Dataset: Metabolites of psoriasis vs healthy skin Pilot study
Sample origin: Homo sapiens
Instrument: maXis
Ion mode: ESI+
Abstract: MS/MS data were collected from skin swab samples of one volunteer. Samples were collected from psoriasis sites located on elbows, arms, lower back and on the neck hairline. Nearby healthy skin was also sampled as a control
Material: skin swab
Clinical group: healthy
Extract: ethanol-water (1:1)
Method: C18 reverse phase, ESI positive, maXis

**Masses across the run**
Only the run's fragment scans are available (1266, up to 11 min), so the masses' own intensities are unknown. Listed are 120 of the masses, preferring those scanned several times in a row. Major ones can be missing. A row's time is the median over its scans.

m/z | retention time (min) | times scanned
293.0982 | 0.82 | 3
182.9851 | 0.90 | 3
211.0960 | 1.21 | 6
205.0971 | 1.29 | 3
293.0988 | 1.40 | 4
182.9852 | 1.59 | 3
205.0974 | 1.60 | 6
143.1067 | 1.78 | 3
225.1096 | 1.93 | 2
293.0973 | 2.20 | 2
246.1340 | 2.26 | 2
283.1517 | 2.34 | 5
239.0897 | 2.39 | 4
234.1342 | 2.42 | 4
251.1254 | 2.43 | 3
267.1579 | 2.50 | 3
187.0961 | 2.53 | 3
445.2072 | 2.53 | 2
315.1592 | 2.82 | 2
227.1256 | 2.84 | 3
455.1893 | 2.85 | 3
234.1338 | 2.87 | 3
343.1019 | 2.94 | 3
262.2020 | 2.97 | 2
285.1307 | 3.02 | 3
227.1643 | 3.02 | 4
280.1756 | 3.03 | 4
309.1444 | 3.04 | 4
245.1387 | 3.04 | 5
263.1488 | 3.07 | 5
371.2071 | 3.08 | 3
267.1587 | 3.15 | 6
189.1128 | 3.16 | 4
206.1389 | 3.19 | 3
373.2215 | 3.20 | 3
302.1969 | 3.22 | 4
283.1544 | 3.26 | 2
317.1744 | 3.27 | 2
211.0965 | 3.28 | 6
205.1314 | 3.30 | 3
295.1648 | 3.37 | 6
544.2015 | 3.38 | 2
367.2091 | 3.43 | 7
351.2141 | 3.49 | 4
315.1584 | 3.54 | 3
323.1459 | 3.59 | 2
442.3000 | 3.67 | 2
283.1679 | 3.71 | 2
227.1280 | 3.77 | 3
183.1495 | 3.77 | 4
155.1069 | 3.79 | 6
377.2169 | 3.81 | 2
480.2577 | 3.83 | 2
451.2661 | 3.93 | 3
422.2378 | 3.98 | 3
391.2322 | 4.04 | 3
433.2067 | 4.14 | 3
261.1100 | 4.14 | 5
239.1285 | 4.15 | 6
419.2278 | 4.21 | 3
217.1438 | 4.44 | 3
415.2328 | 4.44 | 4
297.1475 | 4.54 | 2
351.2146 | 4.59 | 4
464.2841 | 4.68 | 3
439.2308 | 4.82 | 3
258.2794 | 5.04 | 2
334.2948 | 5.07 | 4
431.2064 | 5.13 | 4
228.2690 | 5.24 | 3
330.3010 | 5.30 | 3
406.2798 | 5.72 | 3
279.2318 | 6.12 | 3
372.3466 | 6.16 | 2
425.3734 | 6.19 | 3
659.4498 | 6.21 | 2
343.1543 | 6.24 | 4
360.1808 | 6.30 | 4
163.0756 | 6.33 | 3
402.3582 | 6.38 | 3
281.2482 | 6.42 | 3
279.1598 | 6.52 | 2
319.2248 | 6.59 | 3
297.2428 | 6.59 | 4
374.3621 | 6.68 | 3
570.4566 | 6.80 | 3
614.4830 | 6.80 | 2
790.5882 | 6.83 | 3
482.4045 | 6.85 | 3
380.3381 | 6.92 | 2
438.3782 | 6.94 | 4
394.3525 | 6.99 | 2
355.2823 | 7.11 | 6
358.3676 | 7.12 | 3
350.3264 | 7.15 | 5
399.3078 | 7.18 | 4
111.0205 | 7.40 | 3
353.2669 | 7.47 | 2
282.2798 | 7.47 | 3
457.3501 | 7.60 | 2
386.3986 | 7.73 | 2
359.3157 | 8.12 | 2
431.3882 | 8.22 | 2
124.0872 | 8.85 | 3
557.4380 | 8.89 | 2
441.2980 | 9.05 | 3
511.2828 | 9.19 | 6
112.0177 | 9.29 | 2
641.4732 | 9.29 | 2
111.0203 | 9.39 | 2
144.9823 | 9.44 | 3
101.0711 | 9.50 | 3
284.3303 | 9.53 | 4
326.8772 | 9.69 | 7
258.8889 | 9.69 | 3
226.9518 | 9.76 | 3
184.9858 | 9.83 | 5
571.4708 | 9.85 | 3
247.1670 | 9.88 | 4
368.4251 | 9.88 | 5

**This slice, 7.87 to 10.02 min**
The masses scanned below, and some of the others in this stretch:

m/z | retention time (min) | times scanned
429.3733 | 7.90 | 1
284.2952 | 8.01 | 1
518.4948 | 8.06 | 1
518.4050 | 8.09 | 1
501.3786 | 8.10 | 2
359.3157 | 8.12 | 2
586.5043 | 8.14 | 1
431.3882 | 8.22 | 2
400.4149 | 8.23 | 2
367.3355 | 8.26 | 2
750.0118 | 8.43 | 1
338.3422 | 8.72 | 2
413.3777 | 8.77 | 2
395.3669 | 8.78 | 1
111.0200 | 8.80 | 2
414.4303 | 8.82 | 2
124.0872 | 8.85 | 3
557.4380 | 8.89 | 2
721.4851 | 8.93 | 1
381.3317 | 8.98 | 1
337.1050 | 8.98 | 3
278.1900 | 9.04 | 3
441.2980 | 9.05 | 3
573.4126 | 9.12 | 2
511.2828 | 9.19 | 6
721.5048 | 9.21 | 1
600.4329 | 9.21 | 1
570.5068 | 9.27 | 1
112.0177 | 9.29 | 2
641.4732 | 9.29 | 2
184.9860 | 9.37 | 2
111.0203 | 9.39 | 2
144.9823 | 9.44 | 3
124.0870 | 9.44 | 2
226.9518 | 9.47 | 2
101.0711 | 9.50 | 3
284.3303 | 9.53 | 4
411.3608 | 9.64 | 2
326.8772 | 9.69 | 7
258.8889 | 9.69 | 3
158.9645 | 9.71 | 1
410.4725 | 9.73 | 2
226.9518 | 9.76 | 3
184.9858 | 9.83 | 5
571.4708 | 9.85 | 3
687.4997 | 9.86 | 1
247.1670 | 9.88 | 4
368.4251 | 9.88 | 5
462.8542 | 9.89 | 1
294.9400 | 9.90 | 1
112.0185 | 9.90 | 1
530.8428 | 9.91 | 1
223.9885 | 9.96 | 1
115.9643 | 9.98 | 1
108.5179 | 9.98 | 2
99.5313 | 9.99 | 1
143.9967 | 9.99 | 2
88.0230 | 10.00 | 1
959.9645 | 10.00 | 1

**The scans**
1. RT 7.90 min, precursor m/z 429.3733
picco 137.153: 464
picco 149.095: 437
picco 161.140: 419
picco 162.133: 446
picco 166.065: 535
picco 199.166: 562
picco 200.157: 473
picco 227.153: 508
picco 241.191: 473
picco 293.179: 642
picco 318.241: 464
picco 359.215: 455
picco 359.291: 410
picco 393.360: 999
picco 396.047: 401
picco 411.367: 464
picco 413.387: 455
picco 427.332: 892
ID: Tentative composition C29H49O2+. This scan alone may not settle the call. Some main peaks are unassigned, so the spectrum may be mixed.

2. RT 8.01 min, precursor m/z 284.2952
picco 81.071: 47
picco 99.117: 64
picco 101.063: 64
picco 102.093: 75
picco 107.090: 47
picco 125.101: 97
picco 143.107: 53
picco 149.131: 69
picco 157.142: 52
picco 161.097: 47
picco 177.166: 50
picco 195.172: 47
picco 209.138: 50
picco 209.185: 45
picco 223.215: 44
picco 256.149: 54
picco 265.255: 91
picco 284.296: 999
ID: Tentative composition C18H38NO+.

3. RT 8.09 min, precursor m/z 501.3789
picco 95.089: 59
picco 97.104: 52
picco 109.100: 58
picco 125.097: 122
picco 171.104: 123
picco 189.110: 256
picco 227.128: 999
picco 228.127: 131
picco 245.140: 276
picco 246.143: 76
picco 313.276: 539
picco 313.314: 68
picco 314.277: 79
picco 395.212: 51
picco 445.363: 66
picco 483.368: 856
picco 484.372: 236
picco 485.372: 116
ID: Losses from the precursor: H2O to 483.368. Tentative composition C28H53O7+.

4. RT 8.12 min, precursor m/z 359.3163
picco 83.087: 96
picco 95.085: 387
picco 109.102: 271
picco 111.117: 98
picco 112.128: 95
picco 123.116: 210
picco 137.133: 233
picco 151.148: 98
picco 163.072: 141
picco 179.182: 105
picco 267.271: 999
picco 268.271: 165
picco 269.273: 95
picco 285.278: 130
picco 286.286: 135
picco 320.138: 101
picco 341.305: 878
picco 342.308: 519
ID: Losses from the precursor: H2O to 341.305. Tentative composition C21H43O4+. This ion alone may not settle the call.

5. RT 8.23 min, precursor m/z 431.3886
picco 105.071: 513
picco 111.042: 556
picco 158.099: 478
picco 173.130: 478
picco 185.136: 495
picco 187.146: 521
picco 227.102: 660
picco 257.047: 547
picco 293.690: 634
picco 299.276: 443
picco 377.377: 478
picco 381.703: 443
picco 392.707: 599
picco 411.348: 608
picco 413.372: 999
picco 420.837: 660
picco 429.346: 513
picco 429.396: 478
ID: Tentative composition C29H51O2+. Some main peaks are unassigned, so the spectrum may be mixed.

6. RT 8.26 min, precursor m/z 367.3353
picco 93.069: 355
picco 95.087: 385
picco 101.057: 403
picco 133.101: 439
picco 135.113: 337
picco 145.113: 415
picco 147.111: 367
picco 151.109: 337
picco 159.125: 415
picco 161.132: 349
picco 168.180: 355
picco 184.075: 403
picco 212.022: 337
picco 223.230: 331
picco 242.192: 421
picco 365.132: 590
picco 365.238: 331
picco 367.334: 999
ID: Fragments with one fitting formula: 161.132 C12H17+, 135.113 C5H15N2O2+, 133.101 C10H13+, 93.069 C7H9+.

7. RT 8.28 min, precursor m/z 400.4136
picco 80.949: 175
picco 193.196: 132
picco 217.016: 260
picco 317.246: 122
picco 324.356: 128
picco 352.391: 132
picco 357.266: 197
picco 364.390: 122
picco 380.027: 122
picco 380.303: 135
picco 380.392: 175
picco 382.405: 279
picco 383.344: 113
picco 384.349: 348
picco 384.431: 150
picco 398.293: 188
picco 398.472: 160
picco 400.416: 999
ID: Tentative composition C25H54NO2+. This scan alone may not settle the call.

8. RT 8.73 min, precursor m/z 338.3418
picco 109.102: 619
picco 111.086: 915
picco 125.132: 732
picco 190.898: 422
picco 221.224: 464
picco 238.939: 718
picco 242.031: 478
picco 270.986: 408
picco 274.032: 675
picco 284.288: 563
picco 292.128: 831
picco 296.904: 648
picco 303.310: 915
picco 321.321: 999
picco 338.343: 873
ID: The ion is C22H44NO+. This scan alone may not settle the call.

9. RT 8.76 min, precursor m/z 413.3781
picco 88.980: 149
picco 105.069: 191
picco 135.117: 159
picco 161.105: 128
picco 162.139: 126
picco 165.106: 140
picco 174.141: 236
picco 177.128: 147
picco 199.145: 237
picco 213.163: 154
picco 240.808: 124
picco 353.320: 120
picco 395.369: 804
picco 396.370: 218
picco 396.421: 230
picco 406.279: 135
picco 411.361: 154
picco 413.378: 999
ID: The ion is C29H49O+.

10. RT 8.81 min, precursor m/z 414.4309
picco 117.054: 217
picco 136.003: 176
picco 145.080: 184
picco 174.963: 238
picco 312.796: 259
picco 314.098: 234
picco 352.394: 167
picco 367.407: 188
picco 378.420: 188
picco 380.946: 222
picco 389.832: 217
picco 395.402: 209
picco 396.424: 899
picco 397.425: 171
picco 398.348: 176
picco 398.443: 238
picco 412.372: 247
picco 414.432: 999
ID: Tentative composition C26H56NO2+.

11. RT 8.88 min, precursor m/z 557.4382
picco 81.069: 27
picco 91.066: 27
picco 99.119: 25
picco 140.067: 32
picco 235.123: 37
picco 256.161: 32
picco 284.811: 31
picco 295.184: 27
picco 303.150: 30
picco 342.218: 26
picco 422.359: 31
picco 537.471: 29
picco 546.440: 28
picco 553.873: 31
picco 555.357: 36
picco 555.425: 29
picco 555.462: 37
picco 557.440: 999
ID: Tentative composition C30H62NaO7+. This ion alone may not settle the call.

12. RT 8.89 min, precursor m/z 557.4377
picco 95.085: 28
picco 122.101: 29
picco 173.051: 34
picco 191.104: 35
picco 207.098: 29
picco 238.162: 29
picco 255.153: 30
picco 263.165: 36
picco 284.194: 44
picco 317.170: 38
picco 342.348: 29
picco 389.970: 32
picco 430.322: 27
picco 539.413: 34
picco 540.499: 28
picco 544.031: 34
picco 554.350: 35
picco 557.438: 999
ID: Tentative composition C30H62NaO7+. This ion alone may not settle the call.

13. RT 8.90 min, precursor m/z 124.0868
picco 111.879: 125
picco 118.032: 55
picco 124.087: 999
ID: Tentative composition C6H10N3+. This scan alone may not settle the call.

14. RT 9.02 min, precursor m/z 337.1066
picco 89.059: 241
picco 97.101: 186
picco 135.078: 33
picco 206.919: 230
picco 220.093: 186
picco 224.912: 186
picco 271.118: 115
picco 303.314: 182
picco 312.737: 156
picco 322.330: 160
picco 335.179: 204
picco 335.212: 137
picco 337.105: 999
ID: Fragments with one fitting formula: 97.101 C7H13+, 89.059 C4H9O2+.

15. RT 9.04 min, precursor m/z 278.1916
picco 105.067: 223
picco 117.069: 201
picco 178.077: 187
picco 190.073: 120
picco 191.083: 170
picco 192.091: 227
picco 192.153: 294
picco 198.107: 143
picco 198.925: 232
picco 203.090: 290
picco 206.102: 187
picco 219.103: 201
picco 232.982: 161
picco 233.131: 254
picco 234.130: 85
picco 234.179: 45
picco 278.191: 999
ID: Tentative composition C20H24N+. This scan alone may not settle the call.

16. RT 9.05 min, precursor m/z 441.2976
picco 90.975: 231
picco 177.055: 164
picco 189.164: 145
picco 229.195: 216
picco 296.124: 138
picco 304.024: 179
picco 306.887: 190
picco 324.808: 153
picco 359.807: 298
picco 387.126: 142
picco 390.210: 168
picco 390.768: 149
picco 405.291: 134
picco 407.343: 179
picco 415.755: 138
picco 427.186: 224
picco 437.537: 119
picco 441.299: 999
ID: The ion is C26H42NaO4+. This ion alone may not settle the call. Some main peaks are unassigned, so the spectrum may be mixed.

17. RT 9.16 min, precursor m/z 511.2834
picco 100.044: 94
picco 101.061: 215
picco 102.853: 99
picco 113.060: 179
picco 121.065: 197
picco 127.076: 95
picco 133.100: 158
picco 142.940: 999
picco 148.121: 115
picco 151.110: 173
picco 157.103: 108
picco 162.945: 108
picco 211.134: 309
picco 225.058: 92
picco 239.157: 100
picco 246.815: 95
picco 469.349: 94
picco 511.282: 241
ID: Fragments with one fitting formula: 133.100 C10H13+, 121.065 C8H9O+.

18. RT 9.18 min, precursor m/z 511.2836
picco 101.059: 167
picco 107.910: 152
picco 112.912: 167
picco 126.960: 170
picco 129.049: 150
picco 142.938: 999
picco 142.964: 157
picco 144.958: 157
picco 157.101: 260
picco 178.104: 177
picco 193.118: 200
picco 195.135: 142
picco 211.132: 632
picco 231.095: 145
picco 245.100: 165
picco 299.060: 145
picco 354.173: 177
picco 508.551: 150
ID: Fragments with one fitting formula: 157.101 C12H13+.

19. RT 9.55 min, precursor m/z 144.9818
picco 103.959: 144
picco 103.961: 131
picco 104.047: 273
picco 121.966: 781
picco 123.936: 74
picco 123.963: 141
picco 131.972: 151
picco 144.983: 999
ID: Likely inorganic or metal-containing ion.

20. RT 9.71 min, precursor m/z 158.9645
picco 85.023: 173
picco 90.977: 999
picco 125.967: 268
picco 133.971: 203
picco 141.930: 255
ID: Likely salt cluster ion.

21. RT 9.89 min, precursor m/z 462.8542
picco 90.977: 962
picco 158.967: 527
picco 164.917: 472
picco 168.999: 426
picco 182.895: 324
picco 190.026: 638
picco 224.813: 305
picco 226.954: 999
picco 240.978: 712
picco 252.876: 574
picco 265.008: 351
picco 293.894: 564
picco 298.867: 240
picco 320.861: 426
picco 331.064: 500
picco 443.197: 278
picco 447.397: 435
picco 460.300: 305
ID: Likely inorganic or metal-containing ion.

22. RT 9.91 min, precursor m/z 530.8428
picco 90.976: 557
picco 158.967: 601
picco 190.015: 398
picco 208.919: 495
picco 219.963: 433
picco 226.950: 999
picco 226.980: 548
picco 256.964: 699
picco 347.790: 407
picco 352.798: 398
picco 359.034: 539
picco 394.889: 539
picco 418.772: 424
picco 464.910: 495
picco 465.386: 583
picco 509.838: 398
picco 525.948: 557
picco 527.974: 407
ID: Likely inorganic or metal-containing ion.

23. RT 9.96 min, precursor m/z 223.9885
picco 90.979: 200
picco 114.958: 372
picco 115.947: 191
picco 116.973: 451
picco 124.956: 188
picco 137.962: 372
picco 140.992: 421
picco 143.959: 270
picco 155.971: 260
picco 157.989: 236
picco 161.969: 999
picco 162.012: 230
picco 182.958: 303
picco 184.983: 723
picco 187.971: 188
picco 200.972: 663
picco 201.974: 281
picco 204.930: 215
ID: Likely inorganic or metal-containing ion.

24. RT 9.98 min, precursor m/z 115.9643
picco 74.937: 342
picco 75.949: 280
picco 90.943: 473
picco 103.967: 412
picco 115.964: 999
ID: Likely inorganic or metal-containing ion.

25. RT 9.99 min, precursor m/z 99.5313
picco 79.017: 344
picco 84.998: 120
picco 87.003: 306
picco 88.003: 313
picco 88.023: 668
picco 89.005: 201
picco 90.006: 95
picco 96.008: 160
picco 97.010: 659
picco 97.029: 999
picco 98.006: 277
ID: Unassigned.

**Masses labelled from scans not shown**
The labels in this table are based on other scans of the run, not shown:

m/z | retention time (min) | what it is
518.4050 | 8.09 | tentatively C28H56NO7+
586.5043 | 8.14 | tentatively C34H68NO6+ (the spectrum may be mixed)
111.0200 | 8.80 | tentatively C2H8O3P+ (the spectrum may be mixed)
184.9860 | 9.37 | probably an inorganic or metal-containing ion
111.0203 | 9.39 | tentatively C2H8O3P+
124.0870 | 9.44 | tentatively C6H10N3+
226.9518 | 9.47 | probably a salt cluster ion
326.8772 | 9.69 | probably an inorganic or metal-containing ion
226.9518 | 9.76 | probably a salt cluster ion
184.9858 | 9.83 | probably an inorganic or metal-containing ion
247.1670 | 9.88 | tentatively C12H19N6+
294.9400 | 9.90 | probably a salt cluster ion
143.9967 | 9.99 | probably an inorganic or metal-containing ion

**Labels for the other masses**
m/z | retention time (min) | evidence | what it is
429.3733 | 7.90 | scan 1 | tentatively C29H49O2+ (the spectrum may be mixed)
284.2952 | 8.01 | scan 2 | tentatively C18H38NO+
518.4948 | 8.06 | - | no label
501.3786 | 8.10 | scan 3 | tentatively C28H53O7+
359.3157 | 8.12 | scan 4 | tentatively C21H43O4+
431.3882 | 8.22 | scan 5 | tentatively C29H51O2+ (the spectrum may be mixed)
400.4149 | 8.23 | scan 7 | tentatively C25H54NO2+
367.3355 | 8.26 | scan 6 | no label
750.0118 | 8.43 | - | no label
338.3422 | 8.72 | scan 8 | probably C22H44NO+
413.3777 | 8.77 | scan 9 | probably C29H49O+
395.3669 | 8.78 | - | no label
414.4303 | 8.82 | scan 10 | tentatively C26H56NO2+
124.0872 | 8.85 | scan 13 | tentatively C6H10N3+
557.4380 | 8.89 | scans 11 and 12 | tentatively C30H62NaO7+
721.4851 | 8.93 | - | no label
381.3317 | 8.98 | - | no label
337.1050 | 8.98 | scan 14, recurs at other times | no label (perhaps background, or a peak's tail)
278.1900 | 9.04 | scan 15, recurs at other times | tentatively C20H24N+ (perhaps background, or a peak's tail)
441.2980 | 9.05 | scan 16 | probably C26H42NaO4+ (the spectrum may be mixed)
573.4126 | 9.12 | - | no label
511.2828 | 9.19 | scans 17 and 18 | no label
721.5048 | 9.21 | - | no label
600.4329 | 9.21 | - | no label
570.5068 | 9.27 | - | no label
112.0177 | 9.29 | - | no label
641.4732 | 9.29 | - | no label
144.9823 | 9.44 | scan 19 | probably an inorganic or metal-containing ion
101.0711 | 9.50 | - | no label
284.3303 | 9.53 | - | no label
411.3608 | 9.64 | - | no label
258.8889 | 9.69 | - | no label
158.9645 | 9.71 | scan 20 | probably a salt cluster ion
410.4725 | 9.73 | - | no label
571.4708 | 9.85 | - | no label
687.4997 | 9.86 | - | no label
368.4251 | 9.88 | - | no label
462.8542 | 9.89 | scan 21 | probably an inorganic or metal-containing ion
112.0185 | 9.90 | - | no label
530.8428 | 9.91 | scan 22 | probably an inorganic or metal-containing ion
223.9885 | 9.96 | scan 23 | probably an inorganic or metal-containing ion
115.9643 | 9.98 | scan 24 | probably an inorganic or metal-containing ion
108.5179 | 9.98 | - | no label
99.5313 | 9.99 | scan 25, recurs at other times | no label (perhaps background, or a peak's tail)
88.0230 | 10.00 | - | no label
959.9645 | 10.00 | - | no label